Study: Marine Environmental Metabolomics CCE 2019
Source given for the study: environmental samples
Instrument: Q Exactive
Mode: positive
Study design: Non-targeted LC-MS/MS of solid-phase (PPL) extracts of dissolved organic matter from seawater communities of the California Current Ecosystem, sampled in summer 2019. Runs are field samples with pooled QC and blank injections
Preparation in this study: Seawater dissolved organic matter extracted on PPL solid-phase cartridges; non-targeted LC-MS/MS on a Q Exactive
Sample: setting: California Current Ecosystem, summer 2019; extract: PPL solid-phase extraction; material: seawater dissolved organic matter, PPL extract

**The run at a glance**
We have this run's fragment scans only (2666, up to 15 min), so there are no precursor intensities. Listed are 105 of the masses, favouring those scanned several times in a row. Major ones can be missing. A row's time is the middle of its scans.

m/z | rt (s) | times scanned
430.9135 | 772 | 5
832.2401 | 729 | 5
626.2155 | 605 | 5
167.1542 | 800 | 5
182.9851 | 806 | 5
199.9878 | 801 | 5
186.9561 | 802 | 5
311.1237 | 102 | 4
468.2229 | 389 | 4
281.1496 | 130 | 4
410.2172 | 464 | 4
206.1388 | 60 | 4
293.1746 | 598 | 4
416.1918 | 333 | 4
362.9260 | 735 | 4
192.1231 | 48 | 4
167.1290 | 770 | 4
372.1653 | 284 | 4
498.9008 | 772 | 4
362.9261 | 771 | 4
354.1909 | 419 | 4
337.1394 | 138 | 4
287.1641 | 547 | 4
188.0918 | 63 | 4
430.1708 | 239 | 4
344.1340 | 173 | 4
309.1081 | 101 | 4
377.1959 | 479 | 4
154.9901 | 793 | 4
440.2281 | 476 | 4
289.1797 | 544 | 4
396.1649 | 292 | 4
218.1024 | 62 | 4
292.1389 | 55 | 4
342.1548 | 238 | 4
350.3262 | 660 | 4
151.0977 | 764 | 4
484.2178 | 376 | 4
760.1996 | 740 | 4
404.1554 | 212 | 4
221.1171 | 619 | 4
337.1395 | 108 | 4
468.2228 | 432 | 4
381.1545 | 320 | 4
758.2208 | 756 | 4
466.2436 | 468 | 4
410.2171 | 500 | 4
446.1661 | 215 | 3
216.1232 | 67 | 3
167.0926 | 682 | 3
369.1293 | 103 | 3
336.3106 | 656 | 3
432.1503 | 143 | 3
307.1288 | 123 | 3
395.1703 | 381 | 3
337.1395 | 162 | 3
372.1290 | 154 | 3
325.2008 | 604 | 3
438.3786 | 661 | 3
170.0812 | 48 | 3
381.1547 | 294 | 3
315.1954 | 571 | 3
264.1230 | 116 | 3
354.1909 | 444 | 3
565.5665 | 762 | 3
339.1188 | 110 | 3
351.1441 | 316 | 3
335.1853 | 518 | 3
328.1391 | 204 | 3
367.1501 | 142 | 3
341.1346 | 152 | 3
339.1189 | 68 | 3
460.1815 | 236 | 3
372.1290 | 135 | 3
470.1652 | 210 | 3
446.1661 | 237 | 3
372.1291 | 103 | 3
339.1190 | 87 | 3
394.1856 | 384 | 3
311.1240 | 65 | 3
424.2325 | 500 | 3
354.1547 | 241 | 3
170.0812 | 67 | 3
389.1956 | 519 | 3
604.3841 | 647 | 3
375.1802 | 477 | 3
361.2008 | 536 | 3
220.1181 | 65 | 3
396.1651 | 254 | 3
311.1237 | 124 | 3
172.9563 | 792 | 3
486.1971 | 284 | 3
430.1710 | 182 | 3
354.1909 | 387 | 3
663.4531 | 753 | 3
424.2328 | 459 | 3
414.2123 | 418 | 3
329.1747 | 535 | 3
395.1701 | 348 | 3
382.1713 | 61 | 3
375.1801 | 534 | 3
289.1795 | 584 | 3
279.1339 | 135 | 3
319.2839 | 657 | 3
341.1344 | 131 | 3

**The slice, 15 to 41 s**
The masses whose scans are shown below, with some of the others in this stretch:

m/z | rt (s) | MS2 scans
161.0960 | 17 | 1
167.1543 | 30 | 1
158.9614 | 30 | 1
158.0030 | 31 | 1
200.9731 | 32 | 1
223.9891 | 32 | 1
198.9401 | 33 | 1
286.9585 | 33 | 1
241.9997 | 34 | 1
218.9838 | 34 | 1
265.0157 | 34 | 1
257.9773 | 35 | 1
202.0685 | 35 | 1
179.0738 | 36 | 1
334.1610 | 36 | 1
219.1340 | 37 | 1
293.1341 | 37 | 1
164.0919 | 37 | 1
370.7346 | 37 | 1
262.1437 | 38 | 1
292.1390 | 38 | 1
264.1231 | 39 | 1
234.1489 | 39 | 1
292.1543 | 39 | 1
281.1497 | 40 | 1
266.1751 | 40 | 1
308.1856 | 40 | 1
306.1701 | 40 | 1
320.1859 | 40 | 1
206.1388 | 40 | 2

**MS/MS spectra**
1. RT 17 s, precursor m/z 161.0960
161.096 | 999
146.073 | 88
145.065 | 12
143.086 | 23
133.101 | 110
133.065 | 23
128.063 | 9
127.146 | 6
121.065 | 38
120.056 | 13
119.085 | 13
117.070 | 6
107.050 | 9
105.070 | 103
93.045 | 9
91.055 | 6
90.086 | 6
Ion formula C11H13O+; adduct and structure open.
Chance of each structure:
2,8-dimethyl-3,4-dihydro-2H-chromen-4-ol, Cc1cccc2c1OC(C)CC2O as [M+H-H2O]+ 4%
2,6-dimethyl-2H-chromene, Cc1ccc2c(c1)C=CC(C)O2 as [M+H]+ 3%
2,7-dimethyl-2H-chromene, Cc1ccc2c(c1)OC(C)C=C2 as [M+H]+ 3%
Cc1ccc2c(c1)C(O)C(C)CO2 as [M+H-H2O]+ (in silico) 3%
none of these 87%
Fragment ions:
91.055 = C7H7+
105.070 = C8H9+
107.050 = C7H7O+
117.070 = C9H9+
119.085 = C9H11+
121.065 = C8H9O+
133.065 = C9H9O+
133.101 = C10H13+
143.086 = C11H11+
145.065 = C10H9O+
146.073 = C10H10O+•
161.096 = precursor

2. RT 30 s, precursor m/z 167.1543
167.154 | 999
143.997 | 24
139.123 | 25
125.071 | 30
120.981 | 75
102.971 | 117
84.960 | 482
Likely inorganic or metal-containing ion. This scan alone may not settle the call.

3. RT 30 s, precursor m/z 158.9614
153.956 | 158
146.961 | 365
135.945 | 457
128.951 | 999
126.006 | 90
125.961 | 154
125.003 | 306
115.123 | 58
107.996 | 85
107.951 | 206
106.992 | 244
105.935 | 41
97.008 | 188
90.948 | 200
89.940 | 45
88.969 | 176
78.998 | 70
Likely salt cluster ion.

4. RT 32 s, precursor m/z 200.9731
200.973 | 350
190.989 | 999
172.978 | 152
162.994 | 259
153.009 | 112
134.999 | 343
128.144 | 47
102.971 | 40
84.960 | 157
Likely calcium adduct ion: CaC8H3NO3+.

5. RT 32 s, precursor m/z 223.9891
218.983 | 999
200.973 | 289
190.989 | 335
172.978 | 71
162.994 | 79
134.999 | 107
Likely metal adduct ion.

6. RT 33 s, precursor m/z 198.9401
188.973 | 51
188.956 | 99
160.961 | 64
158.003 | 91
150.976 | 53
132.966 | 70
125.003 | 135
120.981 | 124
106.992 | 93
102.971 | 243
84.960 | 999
Likely inorganic or metal-containing ion.

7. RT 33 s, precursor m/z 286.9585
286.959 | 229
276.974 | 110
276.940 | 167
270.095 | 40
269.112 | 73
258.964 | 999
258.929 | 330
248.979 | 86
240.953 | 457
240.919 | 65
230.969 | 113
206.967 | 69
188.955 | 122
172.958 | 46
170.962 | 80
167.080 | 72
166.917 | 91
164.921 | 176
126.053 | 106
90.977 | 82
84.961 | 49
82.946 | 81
Likely inorganic or metal-containing ion.

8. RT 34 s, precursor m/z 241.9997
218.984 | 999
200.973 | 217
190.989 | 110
Likely inorganic or metal-containing ion.

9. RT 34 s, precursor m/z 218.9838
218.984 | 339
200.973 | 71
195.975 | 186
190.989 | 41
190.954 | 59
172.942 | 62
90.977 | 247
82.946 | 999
Likely inorganic or metal-containing ion.

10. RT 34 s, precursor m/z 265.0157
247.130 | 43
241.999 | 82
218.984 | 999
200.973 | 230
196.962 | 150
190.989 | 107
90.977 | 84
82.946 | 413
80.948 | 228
Likely metal adduct ion.

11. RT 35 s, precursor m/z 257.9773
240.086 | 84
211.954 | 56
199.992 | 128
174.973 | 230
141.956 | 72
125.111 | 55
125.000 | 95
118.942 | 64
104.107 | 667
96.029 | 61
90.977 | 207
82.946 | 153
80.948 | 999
Likely inorganic or metal-containing ion.

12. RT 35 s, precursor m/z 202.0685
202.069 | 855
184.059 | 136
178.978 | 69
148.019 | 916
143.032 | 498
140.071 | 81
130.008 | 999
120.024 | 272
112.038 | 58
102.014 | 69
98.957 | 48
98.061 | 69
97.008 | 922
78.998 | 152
Ion formula C6H13NNaO5+; adduct and structure open. Much of the strong signal is not assigned to this ion.

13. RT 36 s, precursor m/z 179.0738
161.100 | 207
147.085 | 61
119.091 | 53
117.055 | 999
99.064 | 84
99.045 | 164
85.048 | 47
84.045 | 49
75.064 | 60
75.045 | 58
Ion C7H15O3S+, likely [M]+ of C7H15O3S; structure open.
Fragment ions:
75.045 = C3H7O2+
99.045 = C5H7O2+
117.055 = C5H9O3+

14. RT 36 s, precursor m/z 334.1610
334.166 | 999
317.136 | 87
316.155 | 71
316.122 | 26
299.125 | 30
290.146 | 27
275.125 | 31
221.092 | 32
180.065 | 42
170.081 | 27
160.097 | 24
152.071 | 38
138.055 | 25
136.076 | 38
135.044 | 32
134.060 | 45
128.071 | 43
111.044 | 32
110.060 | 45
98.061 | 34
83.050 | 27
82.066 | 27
Neutral losses: NH3 to 317.136, H2O + NH3 to 299.125. Fragments with one fitting formula: 160.097 C7H14NO3+, 138.055 C7H8NO2+, 136.076 C8H10NO+, 111.044 C6H7O2+, 110.060 C6H8NO+, 98.061 C5H8NO+, 83.050 C5H7O+, 82.066 C5H8N+.

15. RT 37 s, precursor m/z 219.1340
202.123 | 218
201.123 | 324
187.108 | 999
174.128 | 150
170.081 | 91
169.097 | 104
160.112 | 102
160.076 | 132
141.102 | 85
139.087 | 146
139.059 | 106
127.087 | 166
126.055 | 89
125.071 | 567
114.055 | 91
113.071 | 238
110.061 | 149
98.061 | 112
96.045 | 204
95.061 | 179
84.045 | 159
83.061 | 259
Ion C9H19N2O4+, likely [M+H]+ of C9H18N2O4; structure open.
Fragment ions:
83.061 = C4H7N2+
84.045 = C4H6NO+
95.061 = C5H7N2+
96.045 = C5H6NO+
98.061 = C5H8NO+
110.061 = C6H8NO+
113.071 = C5H9N2O+
114.055 = C5H8NO2+
125.071 = C6H9N2O+
126.055 = C6H8NO2+
127.087 = C6H11N2O+
139.087 = C7H11N2O+
141.102 = C7H13N2O+
169.097 = C8H13N2O2+
170.081 = C8H12NO3+
187.108 = C8H15N2O3+
201.123 = C9H17N2O3+

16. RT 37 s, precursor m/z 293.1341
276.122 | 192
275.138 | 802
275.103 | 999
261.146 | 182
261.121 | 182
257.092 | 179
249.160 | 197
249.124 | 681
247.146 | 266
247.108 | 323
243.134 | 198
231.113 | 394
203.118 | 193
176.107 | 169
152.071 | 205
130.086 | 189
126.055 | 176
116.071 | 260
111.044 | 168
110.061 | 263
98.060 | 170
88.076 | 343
Fragments with one fitting formula: 130.086 C6H12NO2+, 126.055 C6H8NO2+, 116.071 C5H10NO2+, 111.044 C6H7O2+, 110.061 C6H8NO+, 98.060 C5H8NO+, 88.076 C4H10NO+.

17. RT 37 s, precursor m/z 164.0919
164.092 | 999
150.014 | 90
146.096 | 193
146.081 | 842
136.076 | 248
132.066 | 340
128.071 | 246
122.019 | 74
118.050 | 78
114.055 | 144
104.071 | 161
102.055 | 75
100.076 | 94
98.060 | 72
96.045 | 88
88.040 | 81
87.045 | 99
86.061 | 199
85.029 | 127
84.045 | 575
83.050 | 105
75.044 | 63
Ion C6H14NO4+, likely [M+H]+ of C6H13NO4; structure open.
Fragment ions:
75.044 = C3H7O2+
83.050 = C5H7O+
84.045 = C4H6NO+
85.029 = C4H5O2+
86.061 = C4H8NO+
87.045 = C4H7O2+
88.040 = C3H6NO2+
96.045 = C5H6NO+
98.060 = C5H8NO+
100.076 = C5H10NO+
102.055 = C4H8NO2+
104.071 = C4H10NO2+
114.055 = C5H8NO2+
118.050 = C4H8NO3+
128.071 = C6H10NO2+
132.066 = C5H10NO3+
146.081 = C6H12NO3+
164.092 = precursor

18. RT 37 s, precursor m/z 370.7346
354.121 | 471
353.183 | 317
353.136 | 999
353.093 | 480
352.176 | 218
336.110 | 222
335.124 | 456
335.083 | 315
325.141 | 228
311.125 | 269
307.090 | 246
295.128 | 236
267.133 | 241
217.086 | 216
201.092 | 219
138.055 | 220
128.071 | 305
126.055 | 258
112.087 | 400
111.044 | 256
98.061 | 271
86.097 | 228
Fragments with one fitting formula: 138.055 C7H8NO2+, 128.071 C6H10NO2+, 126.055 C6H8NO2+, 112.087 C5H10N3+, 111.044 C6H7O2+, 98.061 C5H8NO+, 86.097 C5H12N+.

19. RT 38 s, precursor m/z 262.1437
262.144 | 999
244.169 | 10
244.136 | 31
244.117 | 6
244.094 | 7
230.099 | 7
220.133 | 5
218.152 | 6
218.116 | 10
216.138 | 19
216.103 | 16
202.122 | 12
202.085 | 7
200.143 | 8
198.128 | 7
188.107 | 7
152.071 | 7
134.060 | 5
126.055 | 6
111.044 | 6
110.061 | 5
Ion formula C15H20NO3+; adduct and structure open. This scan alone may not settle the call.

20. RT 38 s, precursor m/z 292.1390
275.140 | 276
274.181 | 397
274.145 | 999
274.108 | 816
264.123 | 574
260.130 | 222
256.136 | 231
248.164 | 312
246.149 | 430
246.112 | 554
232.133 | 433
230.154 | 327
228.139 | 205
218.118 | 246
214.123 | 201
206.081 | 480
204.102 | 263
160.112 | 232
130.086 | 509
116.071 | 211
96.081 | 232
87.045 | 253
Ion formula C12H22NO7+; adduct and structure open. This scan alone may not settle the call.

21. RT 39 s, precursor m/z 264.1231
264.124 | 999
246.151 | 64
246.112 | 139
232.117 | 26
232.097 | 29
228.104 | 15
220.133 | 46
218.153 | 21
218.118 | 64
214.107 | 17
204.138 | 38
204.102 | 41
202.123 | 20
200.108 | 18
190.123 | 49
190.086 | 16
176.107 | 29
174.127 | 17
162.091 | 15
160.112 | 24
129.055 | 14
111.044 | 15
Ion formula C14H18NO4+; adduct and structure open.
Fragment ions:
111.044 = C6H7O2+
129.055 = C6H9O3+
160.112 = C11H14N+
162.091 = C10H12NO+
176.107 = C11H14NO+
190.086 = C11H12NO2+
190.123 = C12H16NO+
200.108 = C13H14NO+
202.123 = C13H16NO+
204.102 = C12H14NO2+
214.107 = C10H16NO4+
218.118 = C13H16NO2+
220.133 = C13H18NO2+
232.097 = C13H14NO3+
264.124 = precursor

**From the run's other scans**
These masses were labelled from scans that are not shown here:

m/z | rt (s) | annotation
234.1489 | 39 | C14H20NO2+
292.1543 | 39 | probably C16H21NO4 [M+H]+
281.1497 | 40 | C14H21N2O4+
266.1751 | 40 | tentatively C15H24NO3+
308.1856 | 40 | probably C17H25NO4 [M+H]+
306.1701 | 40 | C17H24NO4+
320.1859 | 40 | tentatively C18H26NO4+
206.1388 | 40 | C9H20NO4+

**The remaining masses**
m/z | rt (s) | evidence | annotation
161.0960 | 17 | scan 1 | C11H13O+
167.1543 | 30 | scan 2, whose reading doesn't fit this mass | unlabelled
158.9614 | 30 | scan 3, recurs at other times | probably a salt cluster ion (perhaps background, or a peak's tail)
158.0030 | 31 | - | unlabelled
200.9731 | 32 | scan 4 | probably a calcium adduct ion
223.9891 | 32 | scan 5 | probably a metal adduct ion
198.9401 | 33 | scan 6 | probably an inorganic or metal-containing ion
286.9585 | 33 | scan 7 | probably an inorganic or metal-containing ion
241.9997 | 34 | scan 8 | probably an inorganic or metal-containing ion
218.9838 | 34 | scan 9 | probably an inorganic or metal-containing ion
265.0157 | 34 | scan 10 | probably a metal adduct ion
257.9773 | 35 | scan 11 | probably an inorganic or metal-containing ion
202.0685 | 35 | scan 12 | probably C6H13NNaO5+ (the spectrum may be mixed)
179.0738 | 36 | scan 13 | probably C7H15O3S [M]+
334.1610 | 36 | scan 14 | unlabelled
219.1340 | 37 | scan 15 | probably C9H18N2O4 [M+H]+
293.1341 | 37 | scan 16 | unlabelled
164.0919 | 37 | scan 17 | probably C6H13NO4 [M+H]+
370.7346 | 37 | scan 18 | unlabelled
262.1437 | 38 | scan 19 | probably C15H20NO3+
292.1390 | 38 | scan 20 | probably C12H22NO7+
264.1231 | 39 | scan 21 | C14H18NO4+